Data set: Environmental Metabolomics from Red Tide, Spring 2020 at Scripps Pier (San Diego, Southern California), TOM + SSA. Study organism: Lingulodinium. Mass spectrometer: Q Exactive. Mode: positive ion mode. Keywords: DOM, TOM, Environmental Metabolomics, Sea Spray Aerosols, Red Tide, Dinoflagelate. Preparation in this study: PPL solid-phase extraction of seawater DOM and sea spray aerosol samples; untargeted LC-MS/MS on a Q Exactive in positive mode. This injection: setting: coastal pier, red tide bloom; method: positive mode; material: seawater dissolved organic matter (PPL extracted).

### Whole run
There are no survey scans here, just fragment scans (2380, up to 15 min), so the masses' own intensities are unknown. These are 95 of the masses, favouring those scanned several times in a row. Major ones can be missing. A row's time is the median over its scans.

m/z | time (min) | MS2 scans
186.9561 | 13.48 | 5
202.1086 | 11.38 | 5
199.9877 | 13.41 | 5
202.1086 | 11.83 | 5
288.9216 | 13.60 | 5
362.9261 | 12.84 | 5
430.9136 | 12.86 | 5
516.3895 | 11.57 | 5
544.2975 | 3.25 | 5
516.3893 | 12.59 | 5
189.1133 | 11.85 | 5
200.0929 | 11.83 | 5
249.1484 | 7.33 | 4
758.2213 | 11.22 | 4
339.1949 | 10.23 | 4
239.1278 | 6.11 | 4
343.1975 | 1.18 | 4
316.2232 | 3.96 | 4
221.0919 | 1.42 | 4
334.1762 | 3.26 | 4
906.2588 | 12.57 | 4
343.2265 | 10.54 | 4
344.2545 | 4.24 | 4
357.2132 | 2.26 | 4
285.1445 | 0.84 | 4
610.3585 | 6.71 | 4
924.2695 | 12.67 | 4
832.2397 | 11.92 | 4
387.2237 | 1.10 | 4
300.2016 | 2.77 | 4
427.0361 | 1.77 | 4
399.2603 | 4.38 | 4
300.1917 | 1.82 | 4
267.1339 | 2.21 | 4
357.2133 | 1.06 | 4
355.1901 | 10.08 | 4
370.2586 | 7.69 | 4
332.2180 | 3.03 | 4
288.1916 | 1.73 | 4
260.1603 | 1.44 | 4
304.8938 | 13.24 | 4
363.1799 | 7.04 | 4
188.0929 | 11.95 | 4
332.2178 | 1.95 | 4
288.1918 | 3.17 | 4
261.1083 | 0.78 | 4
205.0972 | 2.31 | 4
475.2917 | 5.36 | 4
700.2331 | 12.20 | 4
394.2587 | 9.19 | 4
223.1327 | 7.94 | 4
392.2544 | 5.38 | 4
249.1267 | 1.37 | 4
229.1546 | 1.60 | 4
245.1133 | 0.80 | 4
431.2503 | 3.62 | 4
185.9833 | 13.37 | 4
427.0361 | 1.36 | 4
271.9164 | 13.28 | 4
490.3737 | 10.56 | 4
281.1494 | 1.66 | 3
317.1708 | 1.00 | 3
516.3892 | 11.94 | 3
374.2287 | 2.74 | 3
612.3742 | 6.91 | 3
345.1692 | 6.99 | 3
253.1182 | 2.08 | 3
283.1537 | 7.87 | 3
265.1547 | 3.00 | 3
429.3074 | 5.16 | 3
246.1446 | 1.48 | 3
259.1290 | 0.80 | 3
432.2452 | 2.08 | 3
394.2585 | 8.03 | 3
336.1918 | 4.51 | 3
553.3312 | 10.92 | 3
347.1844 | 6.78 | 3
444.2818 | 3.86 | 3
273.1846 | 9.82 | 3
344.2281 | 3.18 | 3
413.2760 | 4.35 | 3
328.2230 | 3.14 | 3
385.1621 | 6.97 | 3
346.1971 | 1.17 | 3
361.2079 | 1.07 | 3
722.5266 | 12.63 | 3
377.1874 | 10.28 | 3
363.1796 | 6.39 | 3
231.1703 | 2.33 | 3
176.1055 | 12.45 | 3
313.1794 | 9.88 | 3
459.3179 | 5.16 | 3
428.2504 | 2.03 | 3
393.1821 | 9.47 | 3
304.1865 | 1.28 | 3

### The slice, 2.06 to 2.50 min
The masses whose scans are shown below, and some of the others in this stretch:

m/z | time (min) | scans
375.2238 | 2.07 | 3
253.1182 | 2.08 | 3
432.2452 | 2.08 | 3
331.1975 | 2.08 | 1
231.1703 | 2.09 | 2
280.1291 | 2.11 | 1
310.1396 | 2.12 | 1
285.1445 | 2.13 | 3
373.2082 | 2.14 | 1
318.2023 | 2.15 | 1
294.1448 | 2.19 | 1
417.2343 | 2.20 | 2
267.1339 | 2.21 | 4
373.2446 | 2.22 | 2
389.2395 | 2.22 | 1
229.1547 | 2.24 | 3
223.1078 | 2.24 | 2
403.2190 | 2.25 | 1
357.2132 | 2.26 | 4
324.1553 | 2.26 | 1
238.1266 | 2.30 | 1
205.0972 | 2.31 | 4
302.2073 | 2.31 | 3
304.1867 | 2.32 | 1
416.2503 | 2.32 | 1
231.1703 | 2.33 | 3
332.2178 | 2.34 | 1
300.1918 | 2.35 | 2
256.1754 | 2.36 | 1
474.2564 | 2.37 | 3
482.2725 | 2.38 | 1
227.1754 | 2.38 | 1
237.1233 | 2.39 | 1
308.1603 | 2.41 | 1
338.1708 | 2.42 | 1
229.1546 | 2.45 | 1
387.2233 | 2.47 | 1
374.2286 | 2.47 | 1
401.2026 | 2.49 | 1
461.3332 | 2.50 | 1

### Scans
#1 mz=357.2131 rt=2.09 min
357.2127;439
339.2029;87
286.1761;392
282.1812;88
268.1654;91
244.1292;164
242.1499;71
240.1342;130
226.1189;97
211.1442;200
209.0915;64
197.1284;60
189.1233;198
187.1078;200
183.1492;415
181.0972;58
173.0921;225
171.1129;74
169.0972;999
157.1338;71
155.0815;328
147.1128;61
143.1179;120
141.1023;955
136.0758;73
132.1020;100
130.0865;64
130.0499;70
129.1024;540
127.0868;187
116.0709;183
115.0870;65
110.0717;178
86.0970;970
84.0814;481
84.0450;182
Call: Likely formula C16H28N4O5 ([M+H]+, ion C16H29N4O5+). Confidence 0.91. Likely class: Polypeptides.
Assigned peaks:
  m/z 357.2127 C16H29N4O5+ precursor
  m/z 339.2029 C16H27N4O4+ (H2O lost)
  m/z 286.1761 C13H24N3O4+ (C3H5NO lost)
  m/z 282.1812 C14H24N3O3+ (C2H5NO2 lost)
  m/z 268.1654 C13H22N3O3+ (C3H7NO2 lost)
  m/z 244.1292 C10H18N3O4+
  m/z 242.1499 C11H20N3O3+
  m/z 240.1342 C11H18N3O3+
  m/z 226.1189 C10H16N3O3+
  m/z 211.1442 C11H19N2O2+
  m/z 209.0915 C10H13N2O3+
  m/z 197.1284 C10H17N2O2+
  m/z 189.1233 C8H17N2O3+
  m/z 187.1078 C8H15N2O3+
  m/z 183.1492 C10H19N2O+
  m/z 181.0972 C9H13N2O2+
  m/z 173.0921 C7H13N2O3+
  m/z 171.1129 C8H15N2O2+
  m/z 169.0972 C8H13N2O2+
  m/z 157.1338 C8H17N2O+
  m/z 155.0815 C7H11N2O2+
  m/z 147.1128 C6H15N2O2+
  m/z 143.1179 C7H15N2O+
  m/z 141.1023 C7H13N2O+
  m/z 136.0758 C8H10NO+
  m/z 132.1020 C6H14NO2+
  m/z 130.0865 C6H12NO2+
  m/z 130.0499 C5H8NO3+
  m/z 127.0868 C6H11N2O+
  m/z 116.0709 C5H10NO2+
  m/z 115.0870 C5H11N2O+
  m/z 110.0717 C5H8N3+
  m/z 86.0970 C5H12N+
  m/z 84.0814 C5H10N+
  m/z 84.0450 C4H6NO+

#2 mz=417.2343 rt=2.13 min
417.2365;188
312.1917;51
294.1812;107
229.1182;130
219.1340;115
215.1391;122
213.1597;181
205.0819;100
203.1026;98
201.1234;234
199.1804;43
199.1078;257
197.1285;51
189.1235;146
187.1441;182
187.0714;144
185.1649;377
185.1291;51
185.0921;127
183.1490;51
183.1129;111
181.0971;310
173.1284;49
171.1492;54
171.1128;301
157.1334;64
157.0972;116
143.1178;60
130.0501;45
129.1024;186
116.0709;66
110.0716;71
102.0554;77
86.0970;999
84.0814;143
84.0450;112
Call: Likely formula C18H32N4O7 ([M+H]+, ion C18H33N4O7+). Confidence 0.94. Likely class: Polypeptides.
Assigned peaks:
  m/z 417.2365 C18H33N4O7+ precursor
  m/z 312.1917 C15H26N3O4+
  m/z 294.1812 C15H24N3O3+
  m/z 229.1182 C10H17N2O4+
  m/z 219.1340 C9H19N2O4+
  m/z 215.1391 C10H19N2O3+
  m/z 213.1597 C11H21N2O2+
  m/z 205.0819 C7H13N2O5+
  m/z 203.1026 C8H15N2O4+
  m/z 201.1234 C9H17N2O3+
  m/z 199.1804 C11H23N2O+
  m/z 199.1078 C9H15N2O3+
  m/z 197.1285 C10H17N2O2+
  m/z 189.1235 C8H17N2O3+
  m/z 187.1441 C9H19N2O2+
  m/z 187.0714 C7H11N2O4+
  m/z 185.1649 C10H21N2O+
  m/z 185.1291 C9H17N2O2+
  m/z 185.0921 C8H13N2O3+
  m/z 183.1490 C10H19N2O+
  m/z 183.1129 C9H15N2O2+
  m/z 181.0971 C9H13N2O2+
  m/z 173.1284 C8H17N2O2+
  m/z 171.1492 C9H19N2O+
  m/z 171.1128 C8H15N2O2+
  m/z 157.1334 C8H17N2O+
  m/z 157.0972 C7H13N2O2+
  m/z 143.1178 C7H15N2O+
  m/z 130.0501 C5H8NO3+
  m/z 116.0709 C5H10NO2+
  m/z 110.0716 C5H8N3+
  m/z 102.0554 C4H8NO2+
  m/z 86.0970 C5H12N+
  m/z 84.0814 C5H10N+
  m/z 84.0450 C4H6NO+

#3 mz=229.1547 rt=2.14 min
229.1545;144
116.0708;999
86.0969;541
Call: Likely formula C11H20N2O3 ([M+H]+, ion C11H21N2O3+). Confidence 0.99. Likely class: Carboxylic acids and derivatives.
Assigned peaks:
  m/z 229.1545 C11H21N2O3+ precursor
  m/z 116.0708 C5H10NO2+
  m/z 86.0969 C5H12N+
Candidates for C11H20N2O3 [M+H]+, with the chance of each:
  H-Ile-Pro-OH, CCC(C)C(N)C(=O)N1CCCC1C(=O)O: 29%
  Leucylproline, CC(C)CC(N)C(=O)N1CCCC1C(=O)O: 17%
  not listed: 54%

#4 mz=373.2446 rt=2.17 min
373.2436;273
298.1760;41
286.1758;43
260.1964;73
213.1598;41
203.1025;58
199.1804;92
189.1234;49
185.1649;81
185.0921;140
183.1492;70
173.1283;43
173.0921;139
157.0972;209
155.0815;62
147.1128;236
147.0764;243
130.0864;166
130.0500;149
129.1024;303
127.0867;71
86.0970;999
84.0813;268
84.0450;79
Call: Likely formula C17H32N4O5 ([M+H]+, ion C17H33N4O5+). Confidence 0.95.
Assigned peaks:
  m/z 373.2436 C17H33N4O5+ precursor
  m/z 298.1760 C14H24N3O4+ (C3H9NO lost)
  m/z 286.1758 C13H24N3O4+ (C4H9NO lost)
  m/z 260.1964 C12H26N3O3+
  m/z 213.1598 C11H21N2O2+
  m/z 203.1025 C8H15N2O4+
  m/z 199.1804 C11H23N2O+
  m/z 189.1234 C8H17N2O3+
  m/z 185.1649 C10H21N2O+
  m/z 185.0921 C8H13N2O3+
  m/z 183.1492 C10H19N2O+
  m/z 173.1283 C8H17N2O2+
  m/z 173.0921 C7H13N2O3+
  m/z 157.0972 C7H13N2O2+
  m/z 155.0815 C7H11N2O2+
  m/z 147.1128 C6H15N2O2+
  m/z 147.0764 C5H11N2O3+
  m/z 130.0864 C6H12NO2+
  m/z 130.0500 C5H8NO3+
  m/z 127.0867 C6H11N2O+
  m/z 86.0970 C5H12N+
  m/z 84.0813 C5H10N+
  m/z 84.0450 C4H6NO+

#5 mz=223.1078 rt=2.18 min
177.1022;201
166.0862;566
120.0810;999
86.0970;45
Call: Level 2: Glycyl-L-phenylalanine | C11H14N2O3 | [M+H]+ | NCC(=O)NC(Cc1ccccc1)C(=O)O. (Carboxylic acids and derivatives).
Assigned peaks:
  m/z 177.1022 C10H13N2O+ (CH2O2 lost)
  m/z 166.0862 C9H12NO2+ (C2H3NO lost)

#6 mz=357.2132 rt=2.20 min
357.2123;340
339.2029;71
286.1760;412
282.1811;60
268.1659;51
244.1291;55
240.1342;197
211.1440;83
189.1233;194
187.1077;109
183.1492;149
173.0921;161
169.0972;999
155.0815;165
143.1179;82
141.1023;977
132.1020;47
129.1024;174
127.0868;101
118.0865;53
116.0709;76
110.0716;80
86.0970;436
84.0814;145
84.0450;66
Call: Likely formula C16H28N4O5 ([M+H]+, ion C16H29N4O5+). Confidence 0.90. Likely class: Polypeptides.
Assigned peaks:
  m/z 357.2123 C16H29N4O5+ precursor
  m/z 339.2029 C16H27N4O4+ (H2O lost)
  m/z 286.1760 C13H24N3O4+ (C3H5NO lost)
  m/z 282.1811 C14H24N3O3+ (C2H5NO2 lost)
  m/z 268.1659 C13H22N3O3+ (C3H7NO2 lost)
  m/z 244.1291 C10H18N3O4+
  m/z 240.1342 C11H18N3O3+
  m/z 211.1440 C11H19N2O2+
  m/z 189.1233 C8H17N2O3+
  m/z 187.1077 C8H15N2O3+
  m/z 183.1492 C10H19N2O+
  m/z 173.0921 C7H13N2O3+
  m/z 169.0972 C8H13N2O2+
  m/z 155.0815 C7H11N2O2+
  m/z 143.1179 C7H15N2O+
  m/z 141.1023 C7H13N2O+
  m/z 132.1020 C6H14NO2+
  m/z 127.0868 C6H11N2O+
  m/z 118.0865 C5H12NO2+
  m/z 116.0709 C5H10NO2+
  m/z 110.0716 C5H8N3+
  m/z 86.0970 C5H12N+
  m/z 84.0814 C5H10N+
  m/z 84.0450 C4H6NO+

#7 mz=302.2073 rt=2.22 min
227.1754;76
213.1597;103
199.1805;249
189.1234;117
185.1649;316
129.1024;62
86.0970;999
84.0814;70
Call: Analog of H-Leu-Ile-OH (CCC(C)C(NC(=O)C(N)CC(C)C)C(=O)O); mass difference +57.0215, +C2H3NO. Likely C14H27N3O4, observed as [M+H]+. Treat the relationship as a lead only.
Assigned peaks:
  m/z 199.1805 C11H23N2O+
  m/z 189.1234 C8H17N2O3+
  m/z 185.1649 C10H21N2O+
  m/z 86.0970 C5H12N+
  m/z 84.0814 C5H10N+

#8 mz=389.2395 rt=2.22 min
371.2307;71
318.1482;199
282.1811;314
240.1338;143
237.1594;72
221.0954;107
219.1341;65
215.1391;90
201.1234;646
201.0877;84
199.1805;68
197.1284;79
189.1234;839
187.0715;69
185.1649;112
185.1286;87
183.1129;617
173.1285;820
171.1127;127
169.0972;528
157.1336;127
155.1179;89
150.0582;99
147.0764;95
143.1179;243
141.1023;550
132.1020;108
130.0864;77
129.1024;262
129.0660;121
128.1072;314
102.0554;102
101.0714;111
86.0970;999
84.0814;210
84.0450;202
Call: Likely formula C17H32N4O6 ([M+H]+, ion C17H33N4O6+). Confidence 0.93. Likely class: Polypeptides.
Assigned peaks:
  m/z 371.2307 C17H31N4O5+ (H2O lost)
  m/z 282.1811 C14H24N3O3+
  m/z 240.1338 C11H18N3O3+
  m/z 237.1594 C13H21N2O2+
  m/z 219.1341 C9H19N2O4+
  m/z 215.1391 C10H19N2O3+
  m/z 201.1234 C9H17N2O3+
  m/z 201.0877 C8H13N2O4+
  m/z 199.1805 C11H23N2O+
  m/z 197.1284 C10H17N2O2+
  m/z 189.1234 C8H17N2O3+
  m/z 187.0715 C7H11N2O4+
  m/z 185.1649 C10H21N2O+
  m/z 185.1286 C9H17N2O2+
  m/z 183.1129 C9H15N2O2+
  m/z 173.1285 C8H17N2O2+
  m/z 171.1127 C8H15N2O2+
  m/z 169.0972 C8H13N2O2+
  m/z 157.1336 C8H17N2O+
  m/z 155.1179 C8H15N2O+
  m/z 147.0764 C5H11N2O3+
  m/z 143.1179 C7H15N2O+
  m/z 141.1023 C7H13N2O+
  m/z 132.1020 C6H14NO2+
  m/z 130.0864 C6H12NO2+
  m/z 129.0660 C5H9N2O2+
  m/z 128.1072 C7H14NO+
  m/z 102.0554 C4H8NO2+
  m/z 101.0714 C4H9N2O+
  m/z 86.0970 C5H12N+
  m/z 84.0814 C5H10N+
  m/z 84.0450 C4H6NO+

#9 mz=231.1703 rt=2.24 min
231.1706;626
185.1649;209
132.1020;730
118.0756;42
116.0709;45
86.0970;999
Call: The ion is C11H23N2O3+. Confidence 1.00. Likely class: Carboxylic acids and derivatives. Possibly formed in the source.
Assigned peaks:
  m/z 231.1706 C11H23N2O3+ precursor
  m/z 185.1649 C10H21N2O+ (CH2O2 lost)
  m/z 132.1020 C6H14NO2+ (C5H9NO lost)
  m/z 116.0709 C5H10NO2+
  m/z 86.0970 C5H12N+

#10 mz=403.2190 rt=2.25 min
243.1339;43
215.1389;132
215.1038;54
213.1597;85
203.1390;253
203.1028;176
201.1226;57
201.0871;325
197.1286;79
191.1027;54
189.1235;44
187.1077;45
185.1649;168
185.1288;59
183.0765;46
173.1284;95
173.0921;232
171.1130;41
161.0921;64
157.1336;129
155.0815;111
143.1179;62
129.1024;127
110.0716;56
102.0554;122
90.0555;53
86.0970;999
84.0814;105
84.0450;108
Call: Likely formula C17H30N4O7 ([M+H]+, ion C17H31N4O7+). Confidence 0.93. Likely class: Polypeptides.
Assigned peaks:
  m/z 243.1339 C11H19N2O4+
  m/z 215.1389 C10H19N2O3+
  m/z 215.1038 C9H15N2O4+
  m/z 213.1597 C11H21N2O2+
  m/z 203.1390 C9H19N2O3+
  m/z 203.1028 C8H15N2O4+
  m/z 201.0871 C8H13N2O4+
  m/z 197.1286 C10H17N2O2+
  m/z 191.1027 C7H15N2O4+
  m/z 189.1235 C8H17N2O3+
  m/z 187.1077 C8H15N2O3+
  m/z 185.1649 C10H21N2O+
  m/z 185.1288 C9H17N2O2+
  m/z 183.0765 C8H11N2O3+
  m/z 173.1284 C8H17N2O2+
  m/z 173.0921 C7H13N2O3+
  m/z 171.1130 C8H15N2O2+
  m/z 161.0921 C6H13N2O3+
  m/z 157.1336 C8H17N2O+
  m/z 155.0815 C7H11N2O2+
  m/z 143.1179 C7H15N2O+
  m/z 110.0716 C5H8N3+
  m/z 102.0554 C4H8NO2+
  m/z 90.0555 C3H8NO2+
  m/z 86.0970 C5H12N+
  m/z 84.0814 C5H10N+
  m/z 84.0450 C4H6NO+

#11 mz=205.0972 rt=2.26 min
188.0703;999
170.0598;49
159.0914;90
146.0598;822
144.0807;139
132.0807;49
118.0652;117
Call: [M+H]+ of Tryptophan (C11H12N2O2); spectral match. c1cccc2[nH]cc(CC(N)C(=O)O)c12 Ambiguous: O=C(O)CNCc1c[nH]c2ccccc12 fits too. (Organoheterocyclic compounds / Indoles and derivatives).
Assigned peaks:
  m/z 188.0703 C11H10NO2+ (NH3 lost)
  m/z 170.0598 C11H8NO+ (H2O + NH3 lost)
  m/z 159.0914 C10H11N2+ (CH2O2 lost)
  m/z 146.0598 C9H8NO+ (C2H5NO lost)
  m/z 144.0807 C10H10N+ (CH3NO2 lost)
  m/z 132.0807 C9H10N+ (C2H3NO2 lost)
  m/z 118.0652 C8H8N+ (C3H5NO2 lost)

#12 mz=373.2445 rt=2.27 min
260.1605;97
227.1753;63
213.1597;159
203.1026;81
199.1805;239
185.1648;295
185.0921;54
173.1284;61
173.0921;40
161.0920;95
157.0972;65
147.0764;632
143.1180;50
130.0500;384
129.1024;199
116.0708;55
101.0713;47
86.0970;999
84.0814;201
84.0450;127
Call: Likely formula C17H32N4O5 ([M+H]+, ion C17H33N4O5+). Confidence 0.99.
Assigned peaks:
  m/z 260.1605 C11H22N3O4+
  m/z 227.1753 C12H23N2O2+
  m/z 213.1597 C11H21N2O2+
  m/z 203.1026 C8H15N2O4+
  m/z 199.1805 C11H23N2O+
  m/z 185.1648 C10H21N2O+
  m/z 185.0921 C8H13N2O3+
  m/z 173.1284 C8H17N2O2+
  m/z 173.0921 C7H13N2O3+
  m/z 161.0920 C6H13N2O3+
  m/z 157.0972 C7H13N2O2+
  m/z 147.0764 C5H11N2O3+
  m/z 143.1180 C7H15N2O+
  m/z 130.0500 C5H8NO3+
  m/z 116.0708 C5H10NO2+
  m/z 101.0713 C4H9N2O+
  m/z 86.0970 C5H12N+
  m/z 84.0814 C5H10N+
  m/z 84.0450 C4H6NO+

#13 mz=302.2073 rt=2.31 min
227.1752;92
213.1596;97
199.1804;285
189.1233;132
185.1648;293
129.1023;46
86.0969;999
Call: Likely formula C14H27N3O4 ([M+H]+, ion C14H28N3O4+). Confidence 1.00. Likely class: Polypeptides.
Assigned peaks:
  m/z 227.1752 C12H23N2O2+ (C2H5NO2 lost)
  m/z 213.1596 C11H21N2O2+ (C3H7NO2 lost)
  m/z 199.1804 C11H23N2O+
  m/z 189.1233 C8H17N2O3+
  m/z 185.1648 C10H21N2O+
  m/z 86.0969 C5H12N+

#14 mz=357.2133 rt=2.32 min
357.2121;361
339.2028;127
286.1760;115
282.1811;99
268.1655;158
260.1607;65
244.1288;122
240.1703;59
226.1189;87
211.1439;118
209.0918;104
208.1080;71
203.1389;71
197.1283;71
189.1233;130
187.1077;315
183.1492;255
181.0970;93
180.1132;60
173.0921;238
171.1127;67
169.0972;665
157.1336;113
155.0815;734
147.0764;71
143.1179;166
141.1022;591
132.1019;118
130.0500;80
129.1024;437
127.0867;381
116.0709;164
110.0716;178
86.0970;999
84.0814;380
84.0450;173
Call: Likely formula C16H28N4O5 ([M+H]+, ion C16H29N4O5+). Confidence 0.89. Likely class: Polypeptides.
Assigned peaks:
  m/z 357.2121 C16H29N4O5+ precursor
  m/z 339.2028 C16H27N4O4+ (H2O lost)
  m/z 286.1760 C13H24N3O4+ (C3H5NO lost)
  m/z 282.1811 C14H24N3O3+ (C2H5NO2 lost)
  m/z 268.1655 C13H22N3O3+ (C3H7NO2 lost)
  m/z 260.1607 C11H22N3O4+ (C5H7NO lost)
  m/z 244.1288 C10H18N3O4+
  m/z 240.1703 C12H22N3O2+
  m/z 226.1189 C10H16N3O3+
  m/z 211.1439 C11H19N2O2+
  m/z 209.0918 C10H13N2O3+
  m/z 208.1080 C10H14N3O2+
  m/z 203.1389 C9H19N2O3+
  m/z 197.1283 C10H17N2O2+
  m/z 189.1233 C8H17N2O3+
  m/z 187.1077 C8H15N2O3+
  m/z 183.1492 C10H19N2O+
  m/z 181.0970 C9H13N2O2+
  m/z 180.1132 C9H14N3O+
  m/z 173.0921 C7H13N2O3+
  m/z 171.1127 C8H15N2O2+
  m/z 169.0972 C8H13N2O2+
  m/z 157.1336 C8H17N2O+
  m/z 155.0815 C7H11N2O2+
  m/z 147.0764 C5H11N2O3+
  m/z 143.1179 C7H15N2O+
  m/z 141.1022 C7H13N2O+
  m/z 132.1019 C6H14NO2+
  m/z 130.0500 C5H8NO3+
  m/z 127.0867 C6H11N2O+
  m/z 116.0709 C5H10NO2+
  m/z 110.0716 C5H8N3+
  m/z 86.0970 C5H12N+
  m/z 84.0814 C5H10N+
  m/z 84.0450 C4H6NO+

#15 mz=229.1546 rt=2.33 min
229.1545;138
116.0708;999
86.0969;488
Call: Likely formula C11H20N2O3 ([M+H]+, ion C11H21N2O3+). Confidence 0.99. Likely class: Carboxylic acids and derivatives.
Assigned peaks:
  m/z 229.1545 C11H21N2O3+ precursor
  m/z 116.0708 C5H10NO2+
  m/z 86.0969 C5H12N+
Candidates for C11H20N2O3 [M+H]+, with the chance of each:
  H-Ile-Pro-OH, CCC(C)C(N)C(=O)N1CCCC1C(=O)O: 29%
  Leucylproline, CC(C)CC(N)C(=O)N1CCCC1C(=O)O: 17%
  not listed: 54%

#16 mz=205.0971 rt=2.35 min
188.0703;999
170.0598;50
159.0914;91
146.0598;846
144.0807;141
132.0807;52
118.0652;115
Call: Tryptophan, C11H12N2O2, [M+H]+, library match (level 2). SMILES NC(Cc1c[nH]c2ccccc12)C(=O)O Could also be O=C(O)CNCc1c[nH]c2ccccc12. (Organoheterocyclic compounds > Indoles and derivatives).
Assigned peaks:
  m/z 188.0703 C11H10NO2+ (NH3 lost)
  m/z 170.0598 C11H8NO+ (H2O + NH3 lost)
  m/z 159.0914 C10H11N2+ (CH2O2 lost)
  m/z 146.0598 C9H8NO+ (C2H5NO lost)
  m/z 144.0807 C10H10N+ (CH3NO2 lost)
  m/z 132.0807 C9H10N+ (C2H3NO2 lost)
  m/z 118.0652 C8H8N+ (C3H5NO2 lost)

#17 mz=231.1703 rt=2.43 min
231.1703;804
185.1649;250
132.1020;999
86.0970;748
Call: Likely formula C11H22N2O3 ([M+H]+, ion C11H23N2O3+). Confidence 0.99. Likely class: Carboxylic acids and derivatives.
Assigned peaks:
  m/z 231.1703 C11H23N2O3+ precursor
  m/z 185.1649 C10H21N2O+ (CH2O2 lost)
  m/z 132.1020 C6H14NO2+ (C5H9NO lost)
  m/z 86.0970 C5H12N+
Candidates for C11H22N2O3 [M+H]+, with the chance of each:
  Valylleucine, CC(C)CC(NC(=O)C(N)C(C)C)C(=O)O: 25%
  ValylIsoleucine, CCC(C)C(NC(=O)C(N)C(C)C)C(=O)O: 17%
  not listed: 58%

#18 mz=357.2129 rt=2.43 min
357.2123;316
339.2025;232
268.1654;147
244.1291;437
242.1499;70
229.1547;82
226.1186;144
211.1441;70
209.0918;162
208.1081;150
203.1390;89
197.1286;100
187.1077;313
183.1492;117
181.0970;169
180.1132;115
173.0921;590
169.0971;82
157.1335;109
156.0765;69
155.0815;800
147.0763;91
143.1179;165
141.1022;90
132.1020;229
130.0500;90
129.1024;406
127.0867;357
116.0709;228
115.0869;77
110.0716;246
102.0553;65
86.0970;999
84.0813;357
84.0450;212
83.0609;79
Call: Likely formula C16H28N4O5 ([M+H]+, ion C16H29N4O5+). Confidence 0.96.
Assigned peaks:
  m/z 357.2123 C16H29N4O5+ precursor
  m/z 339.2025 C16H27N4O4+ (H2O lost)
  m/z 268.1654 C13H22N3O3+ (C3H7NO2 lost)
  m/z 244.1291 C10H18N3O4+
  m/z 242.1499 C11H20N3O3+
  m/z 229.1547 C11H21N2O3+
  m/z 226.1186 C10H16N3O3+
  m/z 211.1441 C11H19N2O2+
  m/z 209.0918 C10H13N2O3+
  m/z 208.1081 C10H14N3O2+
  m/z 203.1390 C9H19N2O3+
  m/z 197.1286 C10H17N2O2+
  m/z 187.1077 C8H15N2O3+
  m/z 183.1492 C10H19N2O+
  m/z 181.0970 C9H13N2O2+
  m/z 180.1132 C9H14N3O+
  m/z 173.0921 C7H13N2O3+
  m/z 169.0971 C8H13N2O2+
  m/z 157.1335 C8H17N2O+
  m/z 156.0765 C6H10N3O2+
  m/z 155.0815 C7H11N2O2+
  m/z 147.0763 C5H11N2O3+
  m/z 143.1179 C7H15N2O+
  m/z 141.1022 C7H13N2O+
  m/z 132.1020 C6H14NO2+
  m/z 130.0500 C5H8NO3+
  m/z 127.0867 C6H11N2O+
  m/z 116.0709 C5H10NO2+
  m/z 115.0869 C5H11N2O+
  m/z 110.0716 C5H8N3+
  m/z 102.0553 C4H8NO2+
  m/z 86.0970 C5H12N+
  m/z 84.0813 C5H10N+
  m/z 84.0450 C4H6NO+
  m/z 83.0609 C4H7N2+
Candidates for C16H28N4O5 [M+H]+, with the chance of each:
  Gln-Pro-Ile, CCC(C)C(NC(=O)C1CCCN1C(=O)C(N)CCC(N)=O)C(=O)O: 10%
  not listed: 90%

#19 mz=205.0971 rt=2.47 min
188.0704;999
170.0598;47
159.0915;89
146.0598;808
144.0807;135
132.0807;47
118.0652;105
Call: [M+H]+ of Tryptophan (C11H12N2O2); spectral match. NC(Cc1c[nH]c2ccccc12)C(=O)O Alternative with the same formula: O=C(O)CNCc1c[nH]c2ccccc12. Class: Organoheterocyclic compounds / Indoles and derivatives.
Assigned peaks:
  m/z 188.0704 C11H10NO2+ (NH3 lost)
  m/z 170.0598 C11H8NO+ (H2O + NH3 lost)
  m/z 159.0915 C10H11N2+ (CH2O2 lost)
  m/z 146.0598 C9H8NO+ (C2H5NO lost)
  m/z 144.0807 C10H10N+ (CH3NO2 lost)
  m/z 132.0807 C9H10N+ (C2H3NO2 lost)
  m/z 118.0652 C8H8N+ (C3H5NO2 lost)

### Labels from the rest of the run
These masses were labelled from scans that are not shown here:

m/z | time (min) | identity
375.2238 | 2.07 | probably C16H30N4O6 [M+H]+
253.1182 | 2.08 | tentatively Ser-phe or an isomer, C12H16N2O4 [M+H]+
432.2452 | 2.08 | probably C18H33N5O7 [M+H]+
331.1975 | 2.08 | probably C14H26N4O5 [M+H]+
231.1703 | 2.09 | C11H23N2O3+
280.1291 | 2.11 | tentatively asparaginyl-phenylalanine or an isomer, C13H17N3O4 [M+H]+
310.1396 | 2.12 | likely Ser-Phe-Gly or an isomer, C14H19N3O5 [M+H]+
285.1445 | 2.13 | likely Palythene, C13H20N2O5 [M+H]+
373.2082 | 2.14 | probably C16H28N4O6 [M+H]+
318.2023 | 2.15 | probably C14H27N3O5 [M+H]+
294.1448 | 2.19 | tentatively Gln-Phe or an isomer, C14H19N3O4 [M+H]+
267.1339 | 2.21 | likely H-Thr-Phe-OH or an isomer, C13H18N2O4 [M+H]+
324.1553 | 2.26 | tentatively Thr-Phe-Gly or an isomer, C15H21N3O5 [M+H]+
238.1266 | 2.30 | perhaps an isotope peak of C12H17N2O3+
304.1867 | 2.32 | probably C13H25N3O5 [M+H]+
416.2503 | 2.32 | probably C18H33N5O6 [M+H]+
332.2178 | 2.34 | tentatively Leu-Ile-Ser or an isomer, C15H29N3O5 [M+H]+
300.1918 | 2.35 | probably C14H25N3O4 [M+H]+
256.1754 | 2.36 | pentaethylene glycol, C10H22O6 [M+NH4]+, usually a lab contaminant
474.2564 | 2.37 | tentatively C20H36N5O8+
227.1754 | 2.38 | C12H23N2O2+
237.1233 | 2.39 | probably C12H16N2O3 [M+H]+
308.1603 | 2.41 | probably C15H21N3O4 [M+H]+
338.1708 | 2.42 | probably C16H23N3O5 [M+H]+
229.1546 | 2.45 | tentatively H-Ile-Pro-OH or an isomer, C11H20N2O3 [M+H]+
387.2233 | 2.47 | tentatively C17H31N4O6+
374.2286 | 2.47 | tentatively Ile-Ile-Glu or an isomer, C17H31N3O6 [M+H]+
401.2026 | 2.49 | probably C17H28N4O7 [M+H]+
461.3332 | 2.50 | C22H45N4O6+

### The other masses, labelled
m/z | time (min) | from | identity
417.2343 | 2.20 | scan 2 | probably C18H32N4O7 [M+H]+
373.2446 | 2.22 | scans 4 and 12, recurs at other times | probably C17H32N4O5 [M+H]+ (perhaps background, or a peak's tail)
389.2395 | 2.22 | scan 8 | probably C17H32N4O6 [M+H]+
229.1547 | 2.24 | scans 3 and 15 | probably C11H20N2O3 [M+H]+
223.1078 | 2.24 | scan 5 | putatively Glycyl-L-phenylalanine, C11H14N2O3 [M+H]+
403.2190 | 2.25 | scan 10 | probably C17H30N4O7 [M+H]+
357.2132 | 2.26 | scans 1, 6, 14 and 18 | probably C16H28N4O5 [M+H]+
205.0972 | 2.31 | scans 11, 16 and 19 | putatively Tryptophan or an isomer, C11H12N2O2 [M+H]+
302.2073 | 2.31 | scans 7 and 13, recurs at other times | probably C14H27N3O4 [M+H]+ (perhaps background, or a peak's tail)
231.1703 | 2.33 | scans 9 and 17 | probably C11H22N2O3 [M+H]+
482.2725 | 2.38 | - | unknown